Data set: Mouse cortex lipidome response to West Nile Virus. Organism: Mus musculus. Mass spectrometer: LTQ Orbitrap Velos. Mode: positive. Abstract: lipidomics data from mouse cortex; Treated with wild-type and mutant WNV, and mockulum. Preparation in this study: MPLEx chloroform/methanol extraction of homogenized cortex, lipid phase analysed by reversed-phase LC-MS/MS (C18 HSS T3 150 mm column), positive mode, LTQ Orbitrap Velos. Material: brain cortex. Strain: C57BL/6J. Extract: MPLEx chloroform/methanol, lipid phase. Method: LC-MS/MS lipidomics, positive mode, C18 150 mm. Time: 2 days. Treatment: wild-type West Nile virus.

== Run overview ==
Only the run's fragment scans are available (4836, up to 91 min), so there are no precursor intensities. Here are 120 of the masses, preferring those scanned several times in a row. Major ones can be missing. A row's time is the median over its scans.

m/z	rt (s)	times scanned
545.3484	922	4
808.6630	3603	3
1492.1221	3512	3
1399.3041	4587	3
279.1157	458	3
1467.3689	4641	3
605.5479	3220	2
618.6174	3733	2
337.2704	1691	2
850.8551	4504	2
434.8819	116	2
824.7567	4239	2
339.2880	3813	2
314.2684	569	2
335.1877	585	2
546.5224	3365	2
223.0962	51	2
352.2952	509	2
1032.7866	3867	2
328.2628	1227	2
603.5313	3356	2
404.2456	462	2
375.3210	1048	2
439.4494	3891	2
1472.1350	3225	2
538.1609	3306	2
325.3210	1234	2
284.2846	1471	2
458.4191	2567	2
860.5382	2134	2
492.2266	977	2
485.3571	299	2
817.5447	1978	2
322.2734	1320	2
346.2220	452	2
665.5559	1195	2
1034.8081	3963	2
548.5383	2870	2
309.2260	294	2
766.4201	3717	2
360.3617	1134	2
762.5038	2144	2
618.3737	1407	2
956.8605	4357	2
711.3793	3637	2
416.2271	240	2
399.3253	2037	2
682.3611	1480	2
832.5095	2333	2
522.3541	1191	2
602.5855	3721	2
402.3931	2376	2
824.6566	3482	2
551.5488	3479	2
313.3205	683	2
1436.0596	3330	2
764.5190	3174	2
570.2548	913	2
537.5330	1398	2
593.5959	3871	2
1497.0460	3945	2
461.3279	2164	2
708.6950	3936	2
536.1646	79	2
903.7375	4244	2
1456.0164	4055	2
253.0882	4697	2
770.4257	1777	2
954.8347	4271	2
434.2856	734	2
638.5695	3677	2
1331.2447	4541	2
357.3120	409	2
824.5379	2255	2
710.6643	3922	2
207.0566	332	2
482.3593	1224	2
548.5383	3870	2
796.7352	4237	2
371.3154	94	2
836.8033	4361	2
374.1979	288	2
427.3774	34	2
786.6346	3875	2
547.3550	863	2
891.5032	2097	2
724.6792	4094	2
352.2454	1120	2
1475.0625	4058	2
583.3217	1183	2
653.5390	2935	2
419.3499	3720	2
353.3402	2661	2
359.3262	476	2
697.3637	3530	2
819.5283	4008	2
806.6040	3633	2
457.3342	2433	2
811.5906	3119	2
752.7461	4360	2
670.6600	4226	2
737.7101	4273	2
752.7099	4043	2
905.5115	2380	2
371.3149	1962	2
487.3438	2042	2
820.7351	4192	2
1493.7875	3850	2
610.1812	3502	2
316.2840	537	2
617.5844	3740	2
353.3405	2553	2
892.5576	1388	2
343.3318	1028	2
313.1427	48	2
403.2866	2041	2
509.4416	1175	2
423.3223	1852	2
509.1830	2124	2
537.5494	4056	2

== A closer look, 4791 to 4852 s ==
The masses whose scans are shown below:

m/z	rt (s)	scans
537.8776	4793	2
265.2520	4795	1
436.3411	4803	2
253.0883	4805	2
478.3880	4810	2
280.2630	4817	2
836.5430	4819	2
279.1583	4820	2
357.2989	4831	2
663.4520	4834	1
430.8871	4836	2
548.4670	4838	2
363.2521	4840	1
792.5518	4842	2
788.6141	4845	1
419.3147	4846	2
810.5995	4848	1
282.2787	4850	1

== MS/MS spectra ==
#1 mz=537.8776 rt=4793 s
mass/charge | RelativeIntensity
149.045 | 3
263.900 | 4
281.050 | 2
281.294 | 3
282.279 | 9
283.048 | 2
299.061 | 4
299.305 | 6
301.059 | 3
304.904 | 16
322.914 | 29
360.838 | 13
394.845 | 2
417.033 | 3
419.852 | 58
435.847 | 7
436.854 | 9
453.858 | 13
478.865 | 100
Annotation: Reads as inorganic or metal-containing ion. Estimated probability 0.80.

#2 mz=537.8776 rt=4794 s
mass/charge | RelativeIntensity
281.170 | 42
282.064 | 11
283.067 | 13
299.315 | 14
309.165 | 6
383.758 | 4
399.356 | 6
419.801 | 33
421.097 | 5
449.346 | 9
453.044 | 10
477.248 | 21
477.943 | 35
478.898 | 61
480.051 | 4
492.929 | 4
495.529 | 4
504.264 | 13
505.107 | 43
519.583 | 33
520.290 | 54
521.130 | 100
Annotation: Reads as inorganic or metal-containing ion. This scan alone may not settle the call. Estimated probability 0.78.

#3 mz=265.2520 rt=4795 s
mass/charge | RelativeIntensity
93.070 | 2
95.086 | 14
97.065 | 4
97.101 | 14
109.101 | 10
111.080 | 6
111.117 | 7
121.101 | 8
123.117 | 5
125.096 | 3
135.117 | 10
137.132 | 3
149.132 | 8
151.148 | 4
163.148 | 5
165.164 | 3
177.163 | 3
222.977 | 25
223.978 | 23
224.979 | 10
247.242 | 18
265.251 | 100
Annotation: The ion is C18H33O+. Estimated probability 1.00. Class: Fatty Acyls.
Fragment ions:
93.070 = C7H9+
95.086 = C7H11+
97.065 = C6H9O+
97.101 = C7H13+
109.101 = C8H13+
111.080 = C7H11O+
111.117 = C8H15+
121.101 = C9H13+
123.117 = C9H15+
125.096 = C8H13O+
135.117 = C10H15+
137.132 = C10H17+
149.132 = C11H17+
151.148 = C11H19+
163.148 = C12H19+
165.164 = C12H21+
177.163 = C13H21+ (C5H12O lost)
247.242 = C18H31+ (H2O lost)
265.251 = C18H33O+ (precursor)

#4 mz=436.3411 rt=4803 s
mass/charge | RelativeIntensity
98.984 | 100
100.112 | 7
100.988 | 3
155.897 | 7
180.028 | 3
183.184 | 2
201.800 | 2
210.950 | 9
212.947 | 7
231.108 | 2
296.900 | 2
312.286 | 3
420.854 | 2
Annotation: Ion formula probably C26H46NO4+. This scan alone may not settle the call. Much of the strong signal is not assigned to this ion.

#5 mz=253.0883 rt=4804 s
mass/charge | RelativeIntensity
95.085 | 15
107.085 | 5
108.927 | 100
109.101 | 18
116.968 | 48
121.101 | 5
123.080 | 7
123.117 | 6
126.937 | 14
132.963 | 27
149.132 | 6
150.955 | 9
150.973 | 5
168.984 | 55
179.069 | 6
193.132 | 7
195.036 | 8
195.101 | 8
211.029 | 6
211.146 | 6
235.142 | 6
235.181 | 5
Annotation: By mass alone: 149.132 C11H17+, 123.117 C9H15+, 121.101 C9H13+, 109.101 C8H13+, 107.085 C8H11+, 95.085 C7H11+.

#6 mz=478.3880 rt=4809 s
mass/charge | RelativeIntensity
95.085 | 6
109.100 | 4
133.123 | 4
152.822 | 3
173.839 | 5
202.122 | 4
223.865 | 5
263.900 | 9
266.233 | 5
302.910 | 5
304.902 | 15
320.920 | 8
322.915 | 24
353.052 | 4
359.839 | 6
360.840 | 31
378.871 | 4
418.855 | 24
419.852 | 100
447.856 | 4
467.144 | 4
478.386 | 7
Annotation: Ion formula probably C29H52NO4+. This scan alone may not settle the call. Much of the strong signal is not assigned to this ion.

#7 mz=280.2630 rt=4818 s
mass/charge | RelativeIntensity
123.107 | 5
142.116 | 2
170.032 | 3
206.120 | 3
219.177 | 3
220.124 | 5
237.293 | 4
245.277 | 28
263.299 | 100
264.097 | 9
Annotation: The ion is C18H34NO+. This scan alone may not settle the call. Much of the strong signal is not assigned to this ion.

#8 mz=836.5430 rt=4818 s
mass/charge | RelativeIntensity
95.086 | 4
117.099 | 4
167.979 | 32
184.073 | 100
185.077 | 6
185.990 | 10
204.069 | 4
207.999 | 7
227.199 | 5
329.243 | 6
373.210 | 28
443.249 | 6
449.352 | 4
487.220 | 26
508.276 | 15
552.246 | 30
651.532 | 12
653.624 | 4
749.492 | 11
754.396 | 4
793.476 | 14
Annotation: Ion formula probably C46H79NO10P+. Estimated probability 0.55.
Fragment ions:
95.086 = C7H11+
184.073 = C5H15NO4P+
373.210 = C18H31NO7+•
552.246 = C28H41O9P+•

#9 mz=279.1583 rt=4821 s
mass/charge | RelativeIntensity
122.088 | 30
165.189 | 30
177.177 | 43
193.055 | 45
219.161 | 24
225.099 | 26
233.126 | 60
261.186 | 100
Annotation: The ion is C16H23O4+. This scan alone may not settle the call.

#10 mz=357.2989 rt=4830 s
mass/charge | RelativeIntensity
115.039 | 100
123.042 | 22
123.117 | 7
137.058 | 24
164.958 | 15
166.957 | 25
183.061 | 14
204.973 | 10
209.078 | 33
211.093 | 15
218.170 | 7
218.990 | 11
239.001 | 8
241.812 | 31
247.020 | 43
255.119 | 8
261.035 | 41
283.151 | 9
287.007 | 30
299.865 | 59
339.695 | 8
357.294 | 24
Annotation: C21H41O4+; most likely C21H40O4 as [M+H]+. No structure assigned.

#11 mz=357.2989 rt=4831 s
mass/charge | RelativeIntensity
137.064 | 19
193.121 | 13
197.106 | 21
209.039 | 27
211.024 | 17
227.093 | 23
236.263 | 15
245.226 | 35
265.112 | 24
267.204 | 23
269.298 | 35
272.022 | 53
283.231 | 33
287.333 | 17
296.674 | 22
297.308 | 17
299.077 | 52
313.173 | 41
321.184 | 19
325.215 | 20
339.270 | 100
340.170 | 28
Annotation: Ion formula probably C21H41O4+.

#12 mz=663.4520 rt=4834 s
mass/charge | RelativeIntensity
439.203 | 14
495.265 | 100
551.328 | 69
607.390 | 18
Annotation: [M+H]+ of C42H63O4P, probably Tris(2,4-di-tert-butylphenyl)phosphate, CC(C)(C)c1ccc(OP(=O)(Oc2ccc(C(C)(C)C)cc2C(C)(C)C)Oc2ccc(C(C)(C)C)cc2C(C)(C)C)c(C(C)(C)C)c1. Estimated probability 0.80. Class: Organic phosphoric acids and derivatives.
Fragment ions:
439.203 = C26H32O4P+
495.265 = C30H40O4P+
551.328 = C34H48O4P+
607.390 = C38H56O4P+ (C4H8 lost)
Possible structures for C42H63O4P [M+H]+ (probability):
Tris(2,4-di-tert-butylphenyl)phosphate, CC(C)(C)c1ccc(OP(=O)(Oc2ccc(C(C)(C)C)cc2C(C)(C)C)Oc2ccc(C(C)(C)C)cc2C(C)(C)C)c(C(C)(C)C)c1 (0.80)
tris(3,5-ditert-butylphenyl) phosphate, CC(C)(C)c1cc(OP(=O)(Oc2cc(C(C)(C)C)cc(C(C)(C)C)c2)Oc2cc(C(C)(C)C)cc(C(C)(C)C)c2)cc(C(C)(C)C)c1 (0.04)
none of these (0.16)

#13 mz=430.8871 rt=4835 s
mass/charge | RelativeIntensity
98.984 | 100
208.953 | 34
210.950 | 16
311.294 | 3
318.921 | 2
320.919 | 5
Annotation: Reads as inorganic or metal-containing ion. Estimated probability 0.80.

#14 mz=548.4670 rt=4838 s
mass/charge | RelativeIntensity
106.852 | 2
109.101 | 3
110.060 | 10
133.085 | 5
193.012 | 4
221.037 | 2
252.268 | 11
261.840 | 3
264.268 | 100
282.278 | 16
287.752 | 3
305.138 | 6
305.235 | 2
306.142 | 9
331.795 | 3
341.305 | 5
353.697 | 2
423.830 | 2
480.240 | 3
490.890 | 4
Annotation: Candidate ion formulas, none certain: C34H62NO4+ 0.60. Under C34H62NO4+: fragments: 341.305 C21H41O3+, 282.278 C18H36NO+, 264.268 C18H34N+, 252.268 C17H34N+.

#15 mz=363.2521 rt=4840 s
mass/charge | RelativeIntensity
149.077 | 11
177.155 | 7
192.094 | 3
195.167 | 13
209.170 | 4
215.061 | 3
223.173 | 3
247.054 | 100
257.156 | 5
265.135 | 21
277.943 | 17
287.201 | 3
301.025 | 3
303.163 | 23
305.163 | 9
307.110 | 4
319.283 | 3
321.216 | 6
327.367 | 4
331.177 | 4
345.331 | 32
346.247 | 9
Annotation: Ion formula probably C22H35O4+. This scan alone may not settle the call. Much of the strong signal is not assigned to this ion.

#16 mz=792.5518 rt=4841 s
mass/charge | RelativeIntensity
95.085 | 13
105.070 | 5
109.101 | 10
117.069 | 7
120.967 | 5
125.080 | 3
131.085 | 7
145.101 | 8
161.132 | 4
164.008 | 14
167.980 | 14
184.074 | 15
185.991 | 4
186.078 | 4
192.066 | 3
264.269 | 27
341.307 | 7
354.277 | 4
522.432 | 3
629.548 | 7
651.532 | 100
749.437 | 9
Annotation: The ion is C45H79NO8P+.

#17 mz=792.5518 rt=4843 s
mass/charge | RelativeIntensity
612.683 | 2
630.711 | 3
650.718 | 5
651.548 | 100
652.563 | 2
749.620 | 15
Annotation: The ion is C45H79NO8P+. Estimated probability 0.97. Class: Glycerophospholipids. This scan alone may not settle the call.
Fragment ions:
651.548 = C40H76O4P+

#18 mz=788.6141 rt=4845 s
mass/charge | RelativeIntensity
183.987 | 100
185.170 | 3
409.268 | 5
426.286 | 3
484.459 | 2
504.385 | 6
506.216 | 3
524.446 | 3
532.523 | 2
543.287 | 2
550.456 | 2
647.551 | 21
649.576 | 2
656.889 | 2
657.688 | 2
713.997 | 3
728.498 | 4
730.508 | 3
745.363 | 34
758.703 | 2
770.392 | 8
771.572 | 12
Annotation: Ion formula probably C44H87NO8P+.

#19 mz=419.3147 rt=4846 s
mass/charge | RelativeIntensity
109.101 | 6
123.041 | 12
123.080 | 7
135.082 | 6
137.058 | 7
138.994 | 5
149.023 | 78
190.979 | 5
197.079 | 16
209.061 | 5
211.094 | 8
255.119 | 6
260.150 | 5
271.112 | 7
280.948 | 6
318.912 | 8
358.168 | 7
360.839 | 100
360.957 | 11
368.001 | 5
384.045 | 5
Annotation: C26H43O4+; most likely C26H42O4 as [M+H]+. No structure assigned.

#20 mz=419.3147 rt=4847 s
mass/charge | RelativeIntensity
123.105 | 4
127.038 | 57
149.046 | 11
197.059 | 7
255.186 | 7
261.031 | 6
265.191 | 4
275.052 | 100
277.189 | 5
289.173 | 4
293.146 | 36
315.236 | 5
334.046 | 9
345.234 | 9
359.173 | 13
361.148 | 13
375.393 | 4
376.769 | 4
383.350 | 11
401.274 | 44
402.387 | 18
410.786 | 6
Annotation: Ion formula probably C26H43O4+. This scan alone may not settle the call. Much of the strong signal is not assigned to this ion.

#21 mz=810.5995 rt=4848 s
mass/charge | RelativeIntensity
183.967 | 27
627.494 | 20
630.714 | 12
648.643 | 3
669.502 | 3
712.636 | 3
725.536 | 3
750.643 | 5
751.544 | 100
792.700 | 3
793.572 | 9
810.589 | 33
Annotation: Ion formula probably C46H85NO8P+. This scan alone may not settle the call.

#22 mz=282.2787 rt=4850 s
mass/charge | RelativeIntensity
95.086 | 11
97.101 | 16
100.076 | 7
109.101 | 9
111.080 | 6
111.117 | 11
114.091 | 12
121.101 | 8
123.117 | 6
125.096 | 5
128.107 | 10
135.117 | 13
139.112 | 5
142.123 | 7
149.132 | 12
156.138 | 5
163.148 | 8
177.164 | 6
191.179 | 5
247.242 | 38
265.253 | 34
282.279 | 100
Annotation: Tentatively the lipid FA 18:1 amide (C18H35NO, [M+H]+). Estimated probability 0.53.
Fragment ions:
95.086 = C7H11+
97.101 = C7H13+
100.076 = C5H10NO+
109.101 = C8H13+
111.080 = C7H11O+
111.117 = C8H15+
114.091 = C6H12NO+
121.101 = C9H13+
123.117 = C9H15+
125.096 = C8H13O+
128.107 = C7H14NO+
135.117 = C10H15+
139.112 = C9H15O+
142.123 = C8H16NO+
149.132 = C11H17+
156.138 = C9H18NO+
247.242 = C18H31+ (H2O + NH3 lost)
265.253 = C18H33O+ (NH3 lost)
282.279 = C18H36NO+ (precursor)

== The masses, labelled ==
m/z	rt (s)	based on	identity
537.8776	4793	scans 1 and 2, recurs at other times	probably an inorganic or metal-containing ion (perhaps background, or a peak's tail)
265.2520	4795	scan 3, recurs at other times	C18H33O+ (perhaps background, or a peak's tail)
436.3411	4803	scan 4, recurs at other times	tentatively C26H46NO4+ (the spectrum may be mixed) (perhaps background, or a peak's tail)
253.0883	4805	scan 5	no label
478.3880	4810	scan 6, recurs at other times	tentatively C29H52NO4+ (the spectrum may be mixed) (perhaps background, or a peak's tail)
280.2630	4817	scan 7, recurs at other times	probably C18H34NO+ (the spectrum may be mixed) (perhaps background, or a peak's tail)
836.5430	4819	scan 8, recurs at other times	tentatively C46H79NO10P+ (perhaps background, or a peak's tail)
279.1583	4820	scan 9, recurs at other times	probably C16H23O4+ (perhaps background, or a peak's tail)
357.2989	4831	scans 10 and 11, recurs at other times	probably C21H40O4 [M+H]+ (perhaps background, or a peak's tail)
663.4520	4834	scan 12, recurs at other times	likely Tris(2,4-di-tert-butylphenyl)phosphate, C42H63O4P [M+H]+, usually a lab contaminant (perhaps background, or a peak's tail)
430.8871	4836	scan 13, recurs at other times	probably an inorganic or metal-containing ion (perhaps background, or a peak's tail)
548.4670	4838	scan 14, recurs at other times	no label (perhaps background, or a peak's tail)
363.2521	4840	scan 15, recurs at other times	tentatively C22H35O4+ (the spectrum may be mixed) (perhaps background, or a peak's tail)
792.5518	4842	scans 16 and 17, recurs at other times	probably C45H79NO8P+ (perhaps background, or a peak's tail)
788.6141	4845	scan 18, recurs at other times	tentatively C44H87NO8P+ (perhaps background, or a peak's tail)
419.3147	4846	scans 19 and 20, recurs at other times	probably C26H42O4 [M+H]+ (perhaps background, or a peak's tail)
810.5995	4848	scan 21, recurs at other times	tentatively C46H85NO8P+ (perhaps background, or a peak's tail)
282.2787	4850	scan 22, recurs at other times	tentatively FA 18:1 amide, C18H35NO [M+H]+, usually a lab contaminant (perhaps background, or a peak's tail)